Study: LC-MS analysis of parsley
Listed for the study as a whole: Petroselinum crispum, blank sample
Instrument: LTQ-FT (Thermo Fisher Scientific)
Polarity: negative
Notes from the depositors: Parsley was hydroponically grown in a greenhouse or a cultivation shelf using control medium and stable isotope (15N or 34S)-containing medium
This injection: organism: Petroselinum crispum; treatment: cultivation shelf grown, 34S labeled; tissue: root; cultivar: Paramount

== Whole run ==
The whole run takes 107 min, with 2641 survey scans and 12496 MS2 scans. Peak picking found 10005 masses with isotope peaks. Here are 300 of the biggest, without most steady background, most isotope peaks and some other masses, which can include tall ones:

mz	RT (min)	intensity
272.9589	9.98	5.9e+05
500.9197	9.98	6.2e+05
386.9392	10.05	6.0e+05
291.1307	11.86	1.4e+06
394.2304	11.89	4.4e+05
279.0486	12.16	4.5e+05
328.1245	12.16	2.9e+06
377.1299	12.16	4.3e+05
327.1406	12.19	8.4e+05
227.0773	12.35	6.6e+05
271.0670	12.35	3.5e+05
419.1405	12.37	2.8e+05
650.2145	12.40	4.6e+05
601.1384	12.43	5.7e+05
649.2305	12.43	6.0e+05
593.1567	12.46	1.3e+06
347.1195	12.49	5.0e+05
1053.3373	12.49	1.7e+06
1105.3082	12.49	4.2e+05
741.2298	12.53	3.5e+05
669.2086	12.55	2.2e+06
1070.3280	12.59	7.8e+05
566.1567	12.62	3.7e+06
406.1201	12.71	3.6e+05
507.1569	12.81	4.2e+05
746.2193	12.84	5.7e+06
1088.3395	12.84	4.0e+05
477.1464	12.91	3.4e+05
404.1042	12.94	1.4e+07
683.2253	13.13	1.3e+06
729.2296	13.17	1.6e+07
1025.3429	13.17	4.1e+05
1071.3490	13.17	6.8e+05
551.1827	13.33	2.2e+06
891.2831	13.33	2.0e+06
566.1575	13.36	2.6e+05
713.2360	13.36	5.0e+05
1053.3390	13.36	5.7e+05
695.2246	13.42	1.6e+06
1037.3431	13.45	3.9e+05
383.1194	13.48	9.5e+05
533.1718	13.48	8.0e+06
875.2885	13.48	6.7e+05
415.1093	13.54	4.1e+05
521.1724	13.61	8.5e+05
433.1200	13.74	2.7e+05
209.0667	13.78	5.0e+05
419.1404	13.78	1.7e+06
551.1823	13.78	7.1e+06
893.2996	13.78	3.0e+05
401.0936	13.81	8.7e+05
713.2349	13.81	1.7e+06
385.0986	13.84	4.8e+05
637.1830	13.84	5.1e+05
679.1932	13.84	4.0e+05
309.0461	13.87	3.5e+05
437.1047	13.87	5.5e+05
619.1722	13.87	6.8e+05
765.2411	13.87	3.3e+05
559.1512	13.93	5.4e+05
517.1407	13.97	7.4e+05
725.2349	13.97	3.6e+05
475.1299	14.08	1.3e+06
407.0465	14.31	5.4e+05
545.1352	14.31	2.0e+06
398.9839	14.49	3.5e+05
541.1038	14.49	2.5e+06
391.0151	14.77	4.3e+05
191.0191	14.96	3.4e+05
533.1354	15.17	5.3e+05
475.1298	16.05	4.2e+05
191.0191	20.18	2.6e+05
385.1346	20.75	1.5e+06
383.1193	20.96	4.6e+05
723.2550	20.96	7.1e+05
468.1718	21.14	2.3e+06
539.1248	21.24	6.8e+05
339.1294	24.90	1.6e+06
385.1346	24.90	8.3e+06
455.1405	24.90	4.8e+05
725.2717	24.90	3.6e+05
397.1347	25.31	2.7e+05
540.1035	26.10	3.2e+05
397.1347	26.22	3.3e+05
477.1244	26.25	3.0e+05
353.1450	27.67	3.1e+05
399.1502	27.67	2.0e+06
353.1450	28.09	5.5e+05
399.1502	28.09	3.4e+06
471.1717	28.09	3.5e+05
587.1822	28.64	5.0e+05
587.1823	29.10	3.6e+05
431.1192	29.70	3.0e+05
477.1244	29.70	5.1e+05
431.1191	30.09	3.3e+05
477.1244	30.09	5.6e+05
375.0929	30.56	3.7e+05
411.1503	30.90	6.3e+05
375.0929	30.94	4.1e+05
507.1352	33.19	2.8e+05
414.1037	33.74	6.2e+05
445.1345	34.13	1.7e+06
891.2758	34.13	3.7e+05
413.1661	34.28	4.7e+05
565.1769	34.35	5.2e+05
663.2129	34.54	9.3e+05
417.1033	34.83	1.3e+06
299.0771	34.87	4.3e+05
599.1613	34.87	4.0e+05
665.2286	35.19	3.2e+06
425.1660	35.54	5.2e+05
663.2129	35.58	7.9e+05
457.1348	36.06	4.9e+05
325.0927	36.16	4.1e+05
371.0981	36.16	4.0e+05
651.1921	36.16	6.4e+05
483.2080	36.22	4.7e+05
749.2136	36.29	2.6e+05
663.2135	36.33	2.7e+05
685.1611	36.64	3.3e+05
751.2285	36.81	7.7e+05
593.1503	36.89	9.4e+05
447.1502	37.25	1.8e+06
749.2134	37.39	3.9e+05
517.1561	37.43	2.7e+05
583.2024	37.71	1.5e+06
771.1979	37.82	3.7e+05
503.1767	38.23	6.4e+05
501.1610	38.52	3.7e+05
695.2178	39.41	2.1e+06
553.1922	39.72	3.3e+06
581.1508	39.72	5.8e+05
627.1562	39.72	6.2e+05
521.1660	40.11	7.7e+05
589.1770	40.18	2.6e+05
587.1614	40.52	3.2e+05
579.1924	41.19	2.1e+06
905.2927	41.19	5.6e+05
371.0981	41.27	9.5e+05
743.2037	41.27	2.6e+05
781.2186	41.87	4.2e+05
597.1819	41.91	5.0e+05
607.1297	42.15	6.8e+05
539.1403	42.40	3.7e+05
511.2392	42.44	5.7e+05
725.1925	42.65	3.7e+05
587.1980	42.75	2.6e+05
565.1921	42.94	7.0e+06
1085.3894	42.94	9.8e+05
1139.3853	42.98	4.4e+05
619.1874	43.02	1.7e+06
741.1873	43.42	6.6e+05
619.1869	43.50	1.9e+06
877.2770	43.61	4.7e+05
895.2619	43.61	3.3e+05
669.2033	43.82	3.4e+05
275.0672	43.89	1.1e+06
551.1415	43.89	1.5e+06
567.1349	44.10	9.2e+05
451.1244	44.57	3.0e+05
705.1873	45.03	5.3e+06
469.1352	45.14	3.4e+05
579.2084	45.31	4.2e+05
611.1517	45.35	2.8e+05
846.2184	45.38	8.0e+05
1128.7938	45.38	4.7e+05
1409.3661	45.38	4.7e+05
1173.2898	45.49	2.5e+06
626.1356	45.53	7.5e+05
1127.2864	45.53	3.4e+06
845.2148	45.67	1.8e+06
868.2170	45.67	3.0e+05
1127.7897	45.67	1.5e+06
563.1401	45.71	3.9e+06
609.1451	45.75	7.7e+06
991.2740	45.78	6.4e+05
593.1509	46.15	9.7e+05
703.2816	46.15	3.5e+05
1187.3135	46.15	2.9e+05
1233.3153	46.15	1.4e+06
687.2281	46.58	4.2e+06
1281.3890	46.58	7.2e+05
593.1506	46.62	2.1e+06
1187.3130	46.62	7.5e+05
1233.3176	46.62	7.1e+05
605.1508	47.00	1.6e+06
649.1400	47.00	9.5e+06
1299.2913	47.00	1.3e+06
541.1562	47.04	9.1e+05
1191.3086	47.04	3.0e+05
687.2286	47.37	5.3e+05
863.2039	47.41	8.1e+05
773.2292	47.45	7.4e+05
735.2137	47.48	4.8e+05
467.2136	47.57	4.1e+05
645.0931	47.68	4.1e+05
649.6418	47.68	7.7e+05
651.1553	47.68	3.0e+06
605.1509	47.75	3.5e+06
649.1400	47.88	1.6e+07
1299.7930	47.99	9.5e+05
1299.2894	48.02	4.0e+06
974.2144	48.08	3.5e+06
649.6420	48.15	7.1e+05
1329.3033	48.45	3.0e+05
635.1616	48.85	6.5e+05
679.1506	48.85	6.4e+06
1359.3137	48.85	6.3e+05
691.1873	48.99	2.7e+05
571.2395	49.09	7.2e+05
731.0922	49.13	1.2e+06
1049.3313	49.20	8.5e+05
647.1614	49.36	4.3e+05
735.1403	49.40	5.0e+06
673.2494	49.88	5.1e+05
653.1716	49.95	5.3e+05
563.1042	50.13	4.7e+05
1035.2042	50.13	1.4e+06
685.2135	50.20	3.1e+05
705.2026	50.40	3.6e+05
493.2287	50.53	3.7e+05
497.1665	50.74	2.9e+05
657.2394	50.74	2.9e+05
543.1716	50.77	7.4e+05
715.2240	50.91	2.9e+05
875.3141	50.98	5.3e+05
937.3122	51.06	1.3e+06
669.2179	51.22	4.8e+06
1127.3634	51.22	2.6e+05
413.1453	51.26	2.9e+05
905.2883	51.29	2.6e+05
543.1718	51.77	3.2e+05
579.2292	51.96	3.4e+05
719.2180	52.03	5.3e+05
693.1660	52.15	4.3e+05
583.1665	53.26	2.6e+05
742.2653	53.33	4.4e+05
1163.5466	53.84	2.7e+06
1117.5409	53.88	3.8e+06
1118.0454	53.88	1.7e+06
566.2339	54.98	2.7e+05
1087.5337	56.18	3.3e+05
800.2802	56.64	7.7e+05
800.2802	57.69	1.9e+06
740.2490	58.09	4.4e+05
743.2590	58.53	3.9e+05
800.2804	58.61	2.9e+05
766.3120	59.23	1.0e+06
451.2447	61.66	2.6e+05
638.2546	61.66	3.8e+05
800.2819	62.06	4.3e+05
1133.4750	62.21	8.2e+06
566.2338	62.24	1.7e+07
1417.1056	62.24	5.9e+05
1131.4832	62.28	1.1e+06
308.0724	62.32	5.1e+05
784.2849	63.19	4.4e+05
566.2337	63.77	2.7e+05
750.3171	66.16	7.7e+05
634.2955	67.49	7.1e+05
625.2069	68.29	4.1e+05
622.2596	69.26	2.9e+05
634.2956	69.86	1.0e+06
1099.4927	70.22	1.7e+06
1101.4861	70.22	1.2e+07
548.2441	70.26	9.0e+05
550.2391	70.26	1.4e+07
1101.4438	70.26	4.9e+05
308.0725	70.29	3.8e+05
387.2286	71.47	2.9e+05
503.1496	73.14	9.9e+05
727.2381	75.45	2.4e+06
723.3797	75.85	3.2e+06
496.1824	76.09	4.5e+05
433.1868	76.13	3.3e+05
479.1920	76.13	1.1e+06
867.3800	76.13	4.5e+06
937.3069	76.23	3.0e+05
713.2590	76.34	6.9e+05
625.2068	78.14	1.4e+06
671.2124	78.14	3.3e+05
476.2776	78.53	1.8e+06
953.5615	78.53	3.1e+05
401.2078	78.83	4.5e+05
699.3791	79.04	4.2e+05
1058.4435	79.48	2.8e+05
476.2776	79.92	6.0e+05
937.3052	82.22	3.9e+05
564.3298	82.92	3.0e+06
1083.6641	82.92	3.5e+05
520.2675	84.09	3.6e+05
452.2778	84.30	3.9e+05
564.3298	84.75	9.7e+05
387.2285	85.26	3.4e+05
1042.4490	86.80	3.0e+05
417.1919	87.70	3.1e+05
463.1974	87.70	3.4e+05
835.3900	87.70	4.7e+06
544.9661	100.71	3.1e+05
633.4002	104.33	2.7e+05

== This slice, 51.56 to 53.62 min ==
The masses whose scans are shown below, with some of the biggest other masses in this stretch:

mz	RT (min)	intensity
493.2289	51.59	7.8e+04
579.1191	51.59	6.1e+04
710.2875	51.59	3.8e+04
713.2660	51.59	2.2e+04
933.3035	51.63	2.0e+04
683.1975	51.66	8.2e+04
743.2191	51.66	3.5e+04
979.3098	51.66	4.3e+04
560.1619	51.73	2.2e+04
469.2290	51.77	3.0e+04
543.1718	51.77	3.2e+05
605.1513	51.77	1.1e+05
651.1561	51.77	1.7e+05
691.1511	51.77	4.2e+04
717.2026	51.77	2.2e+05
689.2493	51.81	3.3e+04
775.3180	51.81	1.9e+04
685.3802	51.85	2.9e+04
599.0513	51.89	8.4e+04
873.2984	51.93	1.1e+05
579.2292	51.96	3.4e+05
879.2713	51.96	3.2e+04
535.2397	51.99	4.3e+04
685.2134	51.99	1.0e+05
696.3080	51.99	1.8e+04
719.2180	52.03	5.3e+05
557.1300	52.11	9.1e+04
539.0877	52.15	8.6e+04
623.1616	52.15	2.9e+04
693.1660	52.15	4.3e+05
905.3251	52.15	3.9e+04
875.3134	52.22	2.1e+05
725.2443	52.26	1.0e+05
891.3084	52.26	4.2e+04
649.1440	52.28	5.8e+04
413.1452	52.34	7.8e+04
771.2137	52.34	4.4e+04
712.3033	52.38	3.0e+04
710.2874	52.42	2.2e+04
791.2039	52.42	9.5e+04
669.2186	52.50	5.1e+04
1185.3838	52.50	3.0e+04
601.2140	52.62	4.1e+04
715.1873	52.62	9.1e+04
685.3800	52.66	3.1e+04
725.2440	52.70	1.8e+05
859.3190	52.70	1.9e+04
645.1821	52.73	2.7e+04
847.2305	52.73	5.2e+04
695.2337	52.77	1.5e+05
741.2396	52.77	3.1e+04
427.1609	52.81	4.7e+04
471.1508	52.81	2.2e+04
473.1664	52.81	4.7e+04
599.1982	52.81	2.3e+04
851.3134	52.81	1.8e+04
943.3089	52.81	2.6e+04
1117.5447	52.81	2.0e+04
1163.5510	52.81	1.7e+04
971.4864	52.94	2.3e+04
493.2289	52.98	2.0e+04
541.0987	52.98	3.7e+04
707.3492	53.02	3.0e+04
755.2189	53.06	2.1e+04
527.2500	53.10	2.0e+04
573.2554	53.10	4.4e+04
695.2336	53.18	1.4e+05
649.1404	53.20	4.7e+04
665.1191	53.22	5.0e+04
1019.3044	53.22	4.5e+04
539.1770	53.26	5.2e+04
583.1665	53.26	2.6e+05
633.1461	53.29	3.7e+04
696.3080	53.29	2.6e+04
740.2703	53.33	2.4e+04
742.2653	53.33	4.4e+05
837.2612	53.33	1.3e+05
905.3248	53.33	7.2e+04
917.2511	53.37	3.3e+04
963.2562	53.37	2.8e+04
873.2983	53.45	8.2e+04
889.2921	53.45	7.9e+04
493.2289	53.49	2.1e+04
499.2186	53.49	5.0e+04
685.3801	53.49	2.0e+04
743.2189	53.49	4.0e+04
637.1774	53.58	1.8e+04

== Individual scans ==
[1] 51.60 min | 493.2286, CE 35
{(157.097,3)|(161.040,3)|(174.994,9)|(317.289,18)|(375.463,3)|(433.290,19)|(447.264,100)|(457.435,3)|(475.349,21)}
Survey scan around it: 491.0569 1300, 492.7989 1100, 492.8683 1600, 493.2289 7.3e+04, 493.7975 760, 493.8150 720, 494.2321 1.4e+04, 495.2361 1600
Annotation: Tentative composition C22H37O12-. A better scan would help confirm this. Much of the strong signal is not assigned to this ion.

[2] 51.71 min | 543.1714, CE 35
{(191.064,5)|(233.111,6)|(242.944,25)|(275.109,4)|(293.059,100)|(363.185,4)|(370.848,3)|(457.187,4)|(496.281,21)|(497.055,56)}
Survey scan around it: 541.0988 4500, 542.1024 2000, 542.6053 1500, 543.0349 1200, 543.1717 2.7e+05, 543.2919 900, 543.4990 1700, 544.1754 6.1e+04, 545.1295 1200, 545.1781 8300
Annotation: Tentative composition C24H31O14-. A better scan would help confirm this. Much of the strong signal is not assigned to this ion.

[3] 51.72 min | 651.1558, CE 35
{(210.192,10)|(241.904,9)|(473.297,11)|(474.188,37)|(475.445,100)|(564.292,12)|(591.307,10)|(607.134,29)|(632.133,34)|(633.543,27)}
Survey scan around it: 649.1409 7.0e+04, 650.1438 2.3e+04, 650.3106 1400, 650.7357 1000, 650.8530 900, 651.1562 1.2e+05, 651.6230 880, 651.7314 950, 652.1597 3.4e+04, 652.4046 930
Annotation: Tentative composition C29H31O17-. Much of the strong signal is not assigned to this ion.

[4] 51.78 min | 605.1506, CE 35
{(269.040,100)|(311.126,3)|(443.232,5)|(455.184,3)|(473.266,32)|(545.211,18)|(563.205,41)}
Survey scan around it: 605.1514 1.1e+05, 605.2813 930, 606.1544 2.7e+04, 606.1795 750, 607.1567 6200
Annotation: Likely formula C28H30O15 ([M-H]-, ion C28H29O15-). A better scan would help confirm this. Estimated probability 0.93.
Possible structures for C28H30O15 [M-H]- (probability):
  6''-Acetylapiin, CC(=O)OCC1OC(Oc2cc(O)c3c(=O)cc(-c4ccc(O)cc4)oc3c2)C(OC2OCC(O)(CO)C2O)C(O)C1O (0.14)
  something else (0.86)

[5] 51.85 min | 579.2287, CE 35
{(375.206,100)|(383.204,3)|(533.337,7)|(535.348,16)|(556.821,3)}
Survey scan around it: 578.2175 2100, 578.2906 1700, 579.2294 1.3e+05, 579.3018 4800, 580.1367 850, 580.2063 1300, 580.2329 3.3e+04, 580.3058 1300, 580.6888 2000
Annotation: Tentative formulas, best first: C32H33F2N2O6-, score 0.98. Top candidate: [M-H]- of C32H34F2N2O6. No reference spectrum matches.

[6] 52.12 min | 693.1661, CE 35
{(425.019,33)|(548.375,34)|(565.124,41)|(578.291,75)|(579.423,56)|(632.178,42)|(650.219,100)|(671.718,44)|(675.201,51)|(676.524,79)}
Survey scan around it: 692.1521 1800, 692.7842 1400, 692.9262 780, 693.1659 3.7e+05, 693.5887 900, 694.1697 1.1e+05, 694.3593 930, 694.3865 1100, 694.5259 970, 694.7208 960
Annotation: Tentative composition C31H33O18-. Another ion of the same compound would help confirm this. Much of the strong signal is not assigned to this ion.

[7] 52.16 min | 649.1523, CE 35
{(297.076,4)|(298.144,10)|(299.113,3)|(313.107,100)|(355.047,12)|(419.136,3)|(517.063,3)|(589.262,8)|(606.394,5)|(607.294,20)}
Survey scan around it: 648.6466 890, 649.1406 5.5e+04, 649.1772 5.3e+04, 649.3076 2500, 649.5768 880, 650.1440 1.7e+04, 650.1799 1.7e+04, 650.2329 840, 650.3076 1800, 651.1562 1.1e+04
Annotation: Tentative formulas, best first: C28H29N2O16-, score 0.62. Top candidate: [M-H]- of C28H30N2O16. Assuming C28H29N2O16-: fragments: 313.107 C18H17O5-, 298.144 C18H20NO3-. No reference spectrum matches.

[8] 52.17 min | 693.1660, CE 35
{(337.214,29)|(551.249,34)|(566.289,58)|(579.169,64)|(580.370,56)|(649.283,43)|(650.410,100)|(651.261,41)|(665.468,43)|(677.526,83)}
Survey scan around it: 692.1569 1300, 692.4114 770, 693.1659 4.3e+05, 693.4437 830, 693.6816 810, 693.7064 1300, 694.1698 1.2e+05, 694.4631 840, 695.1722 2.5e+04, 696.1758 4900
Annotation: Tentative composition C31H33O18-. Another ion of the same compound would help confirm this. Much of the strong signal is not assigned to this ion.

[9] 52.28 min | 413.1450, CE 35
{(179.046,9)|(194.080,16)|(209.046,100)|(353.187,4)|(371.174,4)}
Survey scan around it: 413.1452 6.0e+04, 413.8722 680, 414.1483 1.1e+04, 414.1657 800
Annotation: Tentative composition C19H25O10-. Estimated probability 0.58.
Assigned peaks:
  209.046: C10H9O5-

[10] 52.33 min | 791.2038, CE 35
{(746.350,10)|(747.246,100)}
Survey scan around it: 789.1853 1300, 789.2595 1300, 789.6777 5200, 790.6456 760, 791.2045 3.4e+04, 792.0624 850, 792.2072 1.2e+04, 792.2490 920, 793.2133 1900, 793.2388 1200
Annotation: Tentative composition C36H39O20-. A better scan would help confirm this. Much of the strong signal is not assigned to this ion.

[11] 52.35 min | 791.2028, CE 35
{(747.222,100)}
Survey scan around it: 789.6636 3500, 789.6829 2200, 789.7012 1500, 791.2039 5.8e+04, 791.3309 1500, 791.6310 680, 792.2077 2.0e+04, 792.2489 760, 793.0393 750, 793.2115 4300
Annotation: Tentative composition C36H39O20-. A better scan would help confirm this.

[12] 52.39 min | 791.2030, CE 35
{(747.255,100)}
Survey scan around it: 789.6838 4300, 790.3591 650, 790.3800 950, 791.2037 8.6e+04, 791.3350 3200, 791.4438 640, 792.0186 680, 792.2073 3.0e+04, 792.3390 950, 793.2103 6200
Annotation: Tentative composition C36H39O20-. A better scan would help confirm this. Much of the strong signal is not assigned to this ion.

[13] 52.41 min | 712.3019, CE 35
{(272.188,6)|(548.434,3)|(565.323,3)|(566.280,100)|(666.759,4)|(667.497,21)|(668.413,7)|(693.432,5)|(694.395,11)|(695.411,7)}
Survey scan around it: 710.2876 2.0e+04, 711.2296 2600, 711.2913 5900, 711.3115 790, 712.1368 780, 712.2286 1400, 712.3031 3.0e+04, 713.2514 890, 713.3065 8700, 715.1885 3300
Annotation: Tentative formulas, best first: C30H50NO18-, score 0.27. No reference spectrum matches.

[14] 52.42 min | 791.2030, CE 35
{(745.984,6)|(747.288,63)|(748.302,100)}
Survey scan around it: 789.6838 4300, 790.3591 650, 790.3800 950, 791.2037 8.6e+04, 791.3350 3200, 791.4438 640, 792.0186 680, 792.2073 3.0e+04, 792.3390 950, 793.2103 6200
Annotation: Tentative composition C36H39O20-. A better scan would help confirm this. Much of the strong signal is not assigned to this ion.

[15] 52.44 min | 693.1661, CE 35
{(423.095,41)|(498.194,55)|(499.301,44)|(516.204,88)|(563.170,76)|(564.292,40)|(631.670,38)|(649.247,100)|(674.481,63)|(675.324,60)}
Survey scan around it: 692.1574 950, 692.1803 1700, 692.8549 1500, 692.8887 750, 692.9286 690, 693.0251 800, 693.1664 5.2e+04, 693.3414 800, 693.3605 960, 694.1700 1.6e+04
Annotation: Tentative composition C31H33O18-. Another ion of the same compound would help confirm this. Much of the strong signal is not assigned to this ion.

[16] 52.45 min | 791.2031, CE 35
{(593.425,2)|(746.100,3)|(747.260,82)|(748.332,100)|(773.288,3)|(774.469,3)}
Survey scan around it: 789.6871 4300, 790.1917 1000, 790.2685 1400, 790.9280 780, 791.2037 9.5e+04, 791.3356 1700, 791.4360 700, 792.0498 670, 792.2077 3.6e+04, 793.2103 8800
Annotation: Tentative composition C36H39O20-. A better scan would help confirm this. Much of the strong signal is not assigned to this ion.

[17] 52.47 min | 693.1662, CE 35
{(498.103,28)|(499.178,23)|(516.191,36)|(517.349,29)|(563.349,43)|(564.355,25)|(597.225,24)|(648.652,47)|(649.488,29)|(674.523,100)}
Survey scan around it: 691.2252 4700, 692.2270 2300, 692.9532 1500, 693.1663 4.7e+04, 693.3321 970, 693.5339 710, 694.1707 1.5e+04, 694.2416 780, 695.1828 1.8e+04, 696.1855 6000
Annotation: Tentative composition C31H33O18-. Another ion of the same compound would help confirm this. Much of the strong signal is not assigned to this ion.

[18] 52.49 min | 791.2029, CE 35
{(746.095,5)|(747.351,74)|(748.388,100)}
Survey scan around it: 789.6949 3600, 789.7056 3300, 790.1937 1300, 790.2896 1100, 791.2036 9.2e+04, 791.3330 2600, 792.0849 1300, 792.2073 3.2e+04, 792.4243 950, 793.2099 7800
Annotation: Tentative composition C36H39O20-. A better scan would help confirm this. Much of the strong signal is not assigned to this ion.

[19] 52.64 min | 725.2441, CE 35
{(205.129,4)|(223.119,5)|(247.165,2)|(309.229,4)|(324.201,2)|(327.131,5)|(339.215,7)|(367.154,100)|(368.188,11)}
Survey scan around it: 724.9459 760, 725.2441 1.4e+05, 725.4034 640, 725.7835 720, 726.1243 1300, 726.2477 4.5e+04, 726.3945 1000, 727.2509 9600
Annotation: Tentative formulas, best first: C45H36F3N2O2S-, score 0.10. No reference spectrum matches.

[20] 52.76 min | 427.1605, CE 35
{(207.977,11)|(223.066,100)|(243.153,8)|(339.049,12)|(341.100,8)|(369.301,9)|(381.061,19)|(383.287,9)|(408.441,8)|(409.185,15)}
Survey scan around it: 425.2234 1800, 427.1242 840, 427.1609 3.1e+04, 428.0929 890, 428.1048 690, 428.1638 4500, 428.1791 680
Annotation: Tentative composition C20H27O10-. Another ion of the same compound would help confirm this. Much of the strong signal is not assigned to this ion.

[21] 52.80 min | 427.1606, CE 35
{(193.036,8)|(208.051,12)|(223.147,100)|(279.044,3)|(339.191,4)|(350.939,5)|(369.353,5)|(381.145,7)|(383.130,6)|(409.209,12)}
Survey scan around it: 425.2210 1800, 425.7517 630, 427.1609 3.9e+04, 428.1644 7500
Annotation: Tentative composition C20H27O10-. Another ion of the same compound would help confirm this. Much of the strong signal is not assigned to this ion.

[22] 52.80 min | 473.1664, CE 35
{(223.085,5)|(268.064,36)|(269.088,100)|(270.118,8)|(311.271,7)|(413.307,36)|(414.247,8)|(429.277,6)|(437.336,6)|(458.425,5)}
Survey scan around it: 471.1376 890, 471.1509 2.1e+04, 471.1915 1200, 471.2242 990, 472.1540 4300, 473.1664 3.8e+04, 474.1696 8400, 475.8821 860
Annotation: Tentative composition C21H29O12-. A better scan would help confirm this. Estimated probability 0.83.
Assigned peaks:
  269.088: C9H17O9-

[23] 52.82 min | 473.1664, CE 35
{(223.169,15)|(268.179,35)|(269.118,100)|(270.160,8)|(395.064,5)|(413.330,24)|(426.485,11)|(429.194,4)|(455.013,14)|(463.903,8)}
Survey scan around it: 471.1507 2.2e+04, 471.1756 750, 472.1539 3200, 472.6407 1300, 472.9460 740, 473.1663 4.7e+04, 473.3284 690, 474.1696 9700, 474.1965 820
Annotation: Tentative composition C21H29O12-. A better scan would help confirm this. Much of the strong signal is not assigned to this ion.

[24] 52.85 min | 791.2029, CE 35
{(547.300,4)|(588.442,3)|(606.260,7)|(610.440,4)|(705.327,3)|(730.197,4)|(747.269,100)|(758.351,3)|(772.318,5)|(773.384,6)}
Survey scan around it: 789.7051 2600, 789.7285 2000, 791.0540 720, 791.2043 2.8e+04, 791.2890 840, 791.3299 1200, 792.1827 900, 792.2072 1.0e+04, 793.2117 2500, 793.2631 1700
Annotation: Tentative composition C36H39O20-. Much of the strong signal is not assigned to this ion.

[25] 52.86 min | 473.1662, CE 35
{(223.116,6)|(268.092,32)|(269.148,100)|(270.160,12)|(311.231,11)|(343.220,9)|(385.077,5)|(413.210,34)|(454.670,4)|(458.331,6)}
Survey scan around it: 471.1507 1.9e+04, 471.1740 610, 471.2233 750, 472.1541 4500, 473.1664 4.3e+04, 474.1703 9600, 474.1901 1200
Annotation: Tentative composition C21H29O12-. A better scan would help confirm this. Much of the strong signal is not assigned to this ion.

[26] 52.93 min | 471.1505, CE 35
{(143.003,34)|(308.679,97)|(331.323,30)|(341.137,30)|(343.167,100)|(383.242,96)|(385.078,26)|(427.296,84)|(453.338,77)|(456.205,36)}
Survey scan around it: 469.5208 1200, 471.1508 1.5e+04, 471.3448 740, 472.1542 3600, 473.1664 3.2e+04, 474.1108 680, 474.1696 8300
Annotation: Tentative composition C21H27O12-. Much of the strong signal is not assigned to this ion.

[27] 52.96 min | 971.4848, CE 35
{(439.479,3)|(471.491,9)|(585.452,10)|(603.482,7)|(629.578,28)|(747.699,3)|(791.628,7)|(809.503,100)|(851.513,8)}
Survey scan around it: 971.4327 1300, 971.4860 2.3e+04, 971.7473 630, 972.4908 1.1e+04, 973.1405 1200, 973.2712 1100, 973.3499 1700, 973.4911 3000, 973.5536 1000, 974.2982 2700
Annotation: Tentative composition C48H75O20-. Estimated probability 0.59.
Assigned peaks:
  809.503: C44H73O13-
  603.482: C34H67O8-
  585.452: C37H61O5-

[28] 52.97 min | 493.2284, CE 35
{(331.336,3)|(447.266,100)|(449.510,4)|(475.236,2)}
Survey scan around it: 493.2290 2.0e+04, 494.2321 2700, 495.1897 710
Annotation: Ion formula C22H37O12-; adduct and structure open. A better scan would help confirm this. Much of the strong signal is not assigned to this ion.

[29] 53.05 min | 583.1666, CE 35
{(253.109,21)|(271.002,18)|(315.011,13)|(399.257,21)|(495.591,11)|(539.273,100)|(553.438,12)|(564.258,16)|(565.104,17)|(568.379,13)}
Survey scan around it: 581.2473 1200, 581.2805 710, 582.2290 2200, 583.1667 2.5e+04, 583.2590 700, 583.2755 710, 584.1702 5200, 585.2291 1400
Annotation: Tentative composition C26H31O15-. A better scan would help confirm this. Much of the strong signal is not assigned to this ion.

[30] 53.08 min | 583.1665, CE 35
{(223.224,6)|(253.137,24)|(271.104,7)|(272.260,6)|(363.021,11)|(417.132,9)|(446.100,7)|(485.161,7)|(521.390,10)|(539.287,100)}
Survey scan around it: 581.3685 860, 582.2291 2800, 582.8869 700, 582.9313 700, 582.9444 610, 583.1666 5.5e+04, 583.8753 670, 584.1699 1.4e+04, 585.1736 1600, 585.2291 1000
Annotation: Tentative composition C26H31O15-. A better scan would help confirm this. Much of the strong signal is not assigned to this ion.

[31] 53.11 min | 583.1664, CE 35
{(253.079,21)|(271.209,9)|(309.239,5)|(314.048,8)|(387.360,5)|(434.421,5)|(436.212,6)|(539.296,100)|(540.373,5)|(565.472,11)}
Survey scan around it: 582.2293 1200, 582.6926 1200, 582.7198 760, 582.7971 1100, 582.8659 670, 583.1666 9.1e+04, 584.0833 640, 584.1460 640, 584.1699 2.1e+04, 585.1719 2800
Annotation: Tentative composition C26H31O15-. A better scan would help confirm this. Much of the strong signal is not assigned to this ion.

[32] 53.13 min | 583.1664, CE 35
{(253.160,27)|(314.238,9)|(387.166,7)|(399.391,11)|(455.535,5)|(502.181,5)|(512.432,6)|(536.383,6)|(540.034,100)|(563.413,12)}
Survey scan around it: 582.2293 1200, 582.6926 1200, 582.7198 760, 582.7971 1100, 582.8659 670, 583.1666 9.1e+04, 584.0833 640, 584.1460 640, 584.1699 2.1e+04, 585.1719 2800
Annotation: Tentative composition C26H31O15-. A better scan would help confirm this. Much of the strong signal is not assigned to this ion.

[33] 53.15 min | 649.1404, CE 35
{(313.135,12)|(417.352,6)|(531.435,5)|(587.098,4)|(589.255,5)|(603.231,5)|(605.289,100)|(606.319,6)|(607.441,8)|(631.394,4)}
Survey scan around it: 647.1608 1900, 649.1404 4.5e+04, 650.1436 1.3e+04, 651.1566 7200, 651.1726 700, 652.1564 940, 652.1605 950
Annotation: Tentative composition C29H29O17-. Much of the strong signal is not assigned to this ion.

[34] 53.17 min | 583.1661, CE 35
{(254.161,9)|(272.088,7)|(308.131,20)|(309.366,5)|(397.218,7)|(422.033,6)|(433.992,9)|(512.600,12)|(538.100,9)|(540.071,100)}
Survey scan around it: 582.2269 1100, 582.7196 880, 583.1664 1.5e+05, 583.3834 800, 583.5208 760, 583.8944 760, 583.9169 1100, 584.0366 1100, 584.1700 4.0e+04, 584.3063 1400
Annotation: Tentative composition C26H31O15-. A better scan would help confirm this. Much of the strong signal is not assigned to this ion.

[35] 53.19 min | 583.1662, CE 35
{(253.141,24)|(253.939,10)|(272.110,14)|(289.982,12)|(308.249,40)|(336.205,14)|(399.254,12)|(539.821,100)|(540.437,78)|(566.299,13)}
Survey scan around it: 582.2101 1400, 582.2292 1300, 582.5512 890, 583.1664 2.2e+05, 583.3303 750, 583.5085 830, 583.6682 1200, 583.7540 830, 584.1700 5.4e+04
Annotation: Tentative composition C26H31O15-. A better scan would help confirm this. Much of the strong signal is not assigned to this ion.

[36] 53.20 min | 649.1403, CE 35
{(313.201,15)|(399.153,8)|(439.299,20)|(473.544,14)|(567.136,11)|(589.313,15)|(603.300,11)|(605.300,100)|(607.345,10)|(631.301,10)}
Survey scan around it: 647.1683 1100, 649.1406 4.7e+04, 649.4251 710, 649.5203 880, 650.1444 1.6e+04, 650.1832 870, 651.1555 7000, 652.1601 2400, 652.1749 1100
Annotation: Tentative composition C29H29O17-. Much of the strong signal is not assigned to this ion.

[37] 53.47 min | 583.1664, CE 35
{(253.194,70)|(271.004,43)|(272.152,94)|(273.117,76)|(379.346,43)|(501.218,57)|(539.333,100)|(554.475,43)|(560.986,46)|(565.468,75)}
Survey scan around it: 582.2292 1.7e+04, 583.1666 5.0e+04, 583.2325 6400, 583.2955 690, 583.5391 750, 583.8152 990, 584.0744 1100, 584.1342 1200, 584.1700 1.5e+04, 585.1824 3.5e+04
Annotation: Tentative composition C26H31O15-. A better scan would help confirm this. Much of the strong signal is not assigned to this ion.

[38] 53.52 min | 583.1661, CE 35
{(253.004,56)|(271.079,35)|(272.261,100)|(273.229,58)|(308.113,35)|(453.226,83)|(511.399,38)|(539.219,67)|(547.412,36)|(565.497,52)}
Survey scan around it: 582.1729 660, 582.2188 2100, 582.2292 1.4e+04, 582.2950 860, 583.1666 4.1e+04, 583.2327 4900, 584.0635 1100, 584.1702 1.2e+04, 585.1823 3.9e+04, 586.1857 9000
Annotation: Tentative composition C26H31O15-. A better scan would help confirm this. Much of the strong signal is not assigned to this ion.

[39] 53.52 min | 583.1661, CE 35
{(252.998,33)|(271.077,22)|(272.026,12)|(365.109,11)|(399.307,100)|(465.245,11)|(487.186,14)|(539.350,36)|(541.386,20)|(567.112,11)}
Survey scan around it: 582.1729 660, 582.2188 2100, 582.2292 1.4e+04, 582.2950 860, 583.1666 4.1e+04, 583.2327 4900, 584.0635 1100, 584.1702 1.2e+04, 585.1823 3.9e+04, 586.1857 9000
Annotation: Tentative composition C26H31O15-. Much of the strong signal is not assigned to this ion.

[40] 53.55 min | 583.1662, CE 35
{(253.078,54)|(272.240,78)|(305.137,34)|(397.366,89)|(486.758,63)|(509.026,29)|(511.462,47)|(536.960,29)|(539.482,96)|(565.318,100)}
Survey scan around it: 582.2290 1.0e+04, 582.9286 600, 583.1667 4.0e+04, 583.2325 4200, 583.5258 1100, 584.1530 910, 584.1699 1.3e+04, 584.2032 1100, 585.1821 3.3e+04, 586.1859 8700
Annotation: Tentative composition C26H31O15-. A better scan would help confirm this. Much of the strong signal is not assigned to this ion.

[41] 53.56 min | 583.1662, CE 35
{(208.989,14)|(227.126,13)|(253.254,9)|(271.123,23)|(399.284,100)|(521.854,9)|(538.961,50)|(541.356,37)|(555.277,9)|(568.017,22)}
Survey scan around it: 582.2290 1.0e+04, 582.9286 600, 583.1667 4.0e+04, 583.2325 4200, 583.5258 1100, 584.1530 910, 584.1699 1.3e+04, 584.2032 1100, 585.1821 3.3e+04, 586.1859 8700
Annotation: Tentative composition C26H31O15-. A better scan would help confirm this. Much of the strong signal is not assigned to this ion.

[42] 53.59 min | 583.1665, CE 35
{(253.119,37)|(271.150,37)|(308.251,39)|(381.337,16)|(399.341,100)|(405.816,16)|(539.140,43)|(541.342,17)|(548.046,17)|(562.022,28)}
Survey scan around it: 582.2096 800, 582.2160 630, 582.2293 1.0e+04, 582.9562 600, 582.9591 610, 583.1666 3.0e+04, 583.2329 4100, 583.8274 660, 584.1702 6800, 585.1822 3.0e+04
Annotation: Tentative composition C26H31O15-. A better scan would help confirm this. Much of the strong signal is not assigned to this ion.

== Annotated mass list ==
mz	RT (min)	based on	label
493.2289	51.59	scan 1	tentatively C22H37O12- (the spectrum may be mixed)
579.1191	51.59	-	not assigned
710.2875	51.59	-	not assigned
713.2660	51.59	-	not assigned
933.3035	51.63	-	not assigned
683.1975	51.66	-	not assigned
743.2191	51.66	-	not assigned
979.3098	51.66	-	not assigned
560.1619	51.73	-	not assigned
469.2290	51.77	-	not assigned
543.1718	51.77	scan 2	tentatively C24H31O14- (the spectrum may be mixed)
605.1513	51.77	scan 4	probably C28H30O15 [M-H]-
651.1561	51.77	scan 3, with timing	probably [M+HCOO]- of the molecule that gives 605.1513 (C28H30O15)
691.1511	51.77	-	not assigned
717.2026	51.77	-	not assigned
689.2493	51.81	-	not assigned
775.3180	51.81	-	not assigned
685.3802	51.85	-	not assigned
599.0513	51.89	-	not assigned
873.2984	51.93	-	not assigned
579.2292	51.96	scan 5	not assigned
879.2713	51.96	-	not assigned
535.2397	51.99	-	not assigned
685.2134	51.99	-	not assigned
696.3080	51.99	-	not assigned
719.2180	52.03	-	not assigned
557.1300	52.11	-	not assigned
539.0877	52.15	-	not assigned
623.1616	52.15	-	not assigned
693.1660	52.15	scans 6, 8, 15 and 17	tentatively C31H33O18- (the spectrum may be mixed)
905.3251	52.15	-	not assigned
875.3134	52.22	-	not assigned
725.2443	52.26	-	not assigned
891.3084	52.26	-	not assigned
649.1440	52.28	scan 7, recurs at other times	not assigned (perhaps background, or a peak's tail)
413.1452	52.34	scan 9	tentatively C19H25O10-
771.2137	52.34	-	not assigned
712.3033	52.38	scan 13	not assigned
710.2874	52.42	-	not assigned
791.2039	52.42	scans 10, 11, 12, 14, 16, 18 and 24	tentatively C36H39O20- (the spectrum may be mixed)
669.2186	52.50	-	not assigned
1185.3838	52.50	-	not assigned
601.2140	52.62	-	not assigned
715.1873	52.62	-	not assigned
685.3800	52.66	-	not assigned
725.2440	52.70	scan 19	not assigned
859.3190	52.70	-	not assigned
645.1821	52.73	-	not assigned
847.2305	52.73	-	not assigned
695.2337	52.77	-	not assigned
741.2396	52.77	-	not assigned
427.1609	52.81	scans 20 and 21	tentatively C20H27O10- (the spectrum may be mixed)
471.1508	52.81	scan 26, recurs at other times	tentatively C21H27O12- (the spectrum may be mixed) (perhaps background, or a peak's tail)
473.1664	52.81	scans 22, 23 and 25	tentatively C21H29O12-
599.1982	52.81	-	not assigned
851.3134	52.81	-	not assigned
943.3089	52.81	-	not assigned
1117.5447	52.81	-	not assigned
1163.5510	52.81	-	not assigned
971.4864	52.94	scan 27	tentatively C48H75O20-
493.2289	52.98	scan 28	probably C22H37O12- (the spectrum may be mixed)
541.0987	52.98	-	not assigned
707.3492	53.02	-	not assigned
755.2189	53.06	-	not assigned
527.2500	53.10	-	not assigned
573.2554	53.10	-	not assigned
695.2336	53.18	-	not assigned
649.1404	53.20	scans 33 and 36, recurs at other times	tentatively C29H29O17- (the spectrum may be mixed) (perhaps background, or a peak's tail)
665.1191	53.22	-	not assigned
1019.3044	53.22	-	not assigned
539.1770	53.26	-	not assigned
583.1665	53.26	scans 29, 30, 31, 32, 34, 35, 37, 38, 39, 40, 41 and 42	tentatively C26H31O15- (the spectrum may be mixed)
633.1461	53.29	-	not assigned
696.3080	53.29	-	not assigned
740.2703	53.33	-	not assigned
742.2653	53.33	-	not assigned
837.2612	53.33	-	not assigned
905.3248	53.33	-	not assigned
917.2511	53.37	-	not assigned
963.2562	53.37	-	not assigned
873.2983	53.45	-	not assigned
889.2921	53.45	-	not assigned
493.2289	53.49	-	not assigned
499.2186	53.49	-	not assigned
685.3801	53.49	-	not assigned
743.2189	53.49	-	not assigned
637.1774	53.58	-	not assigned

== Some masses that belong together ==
- At 51.77 min, 2 masses probably come from one molecule, C28H30O15: 605.1513 [M-H]- and 651.1561 [M+HCOO]-.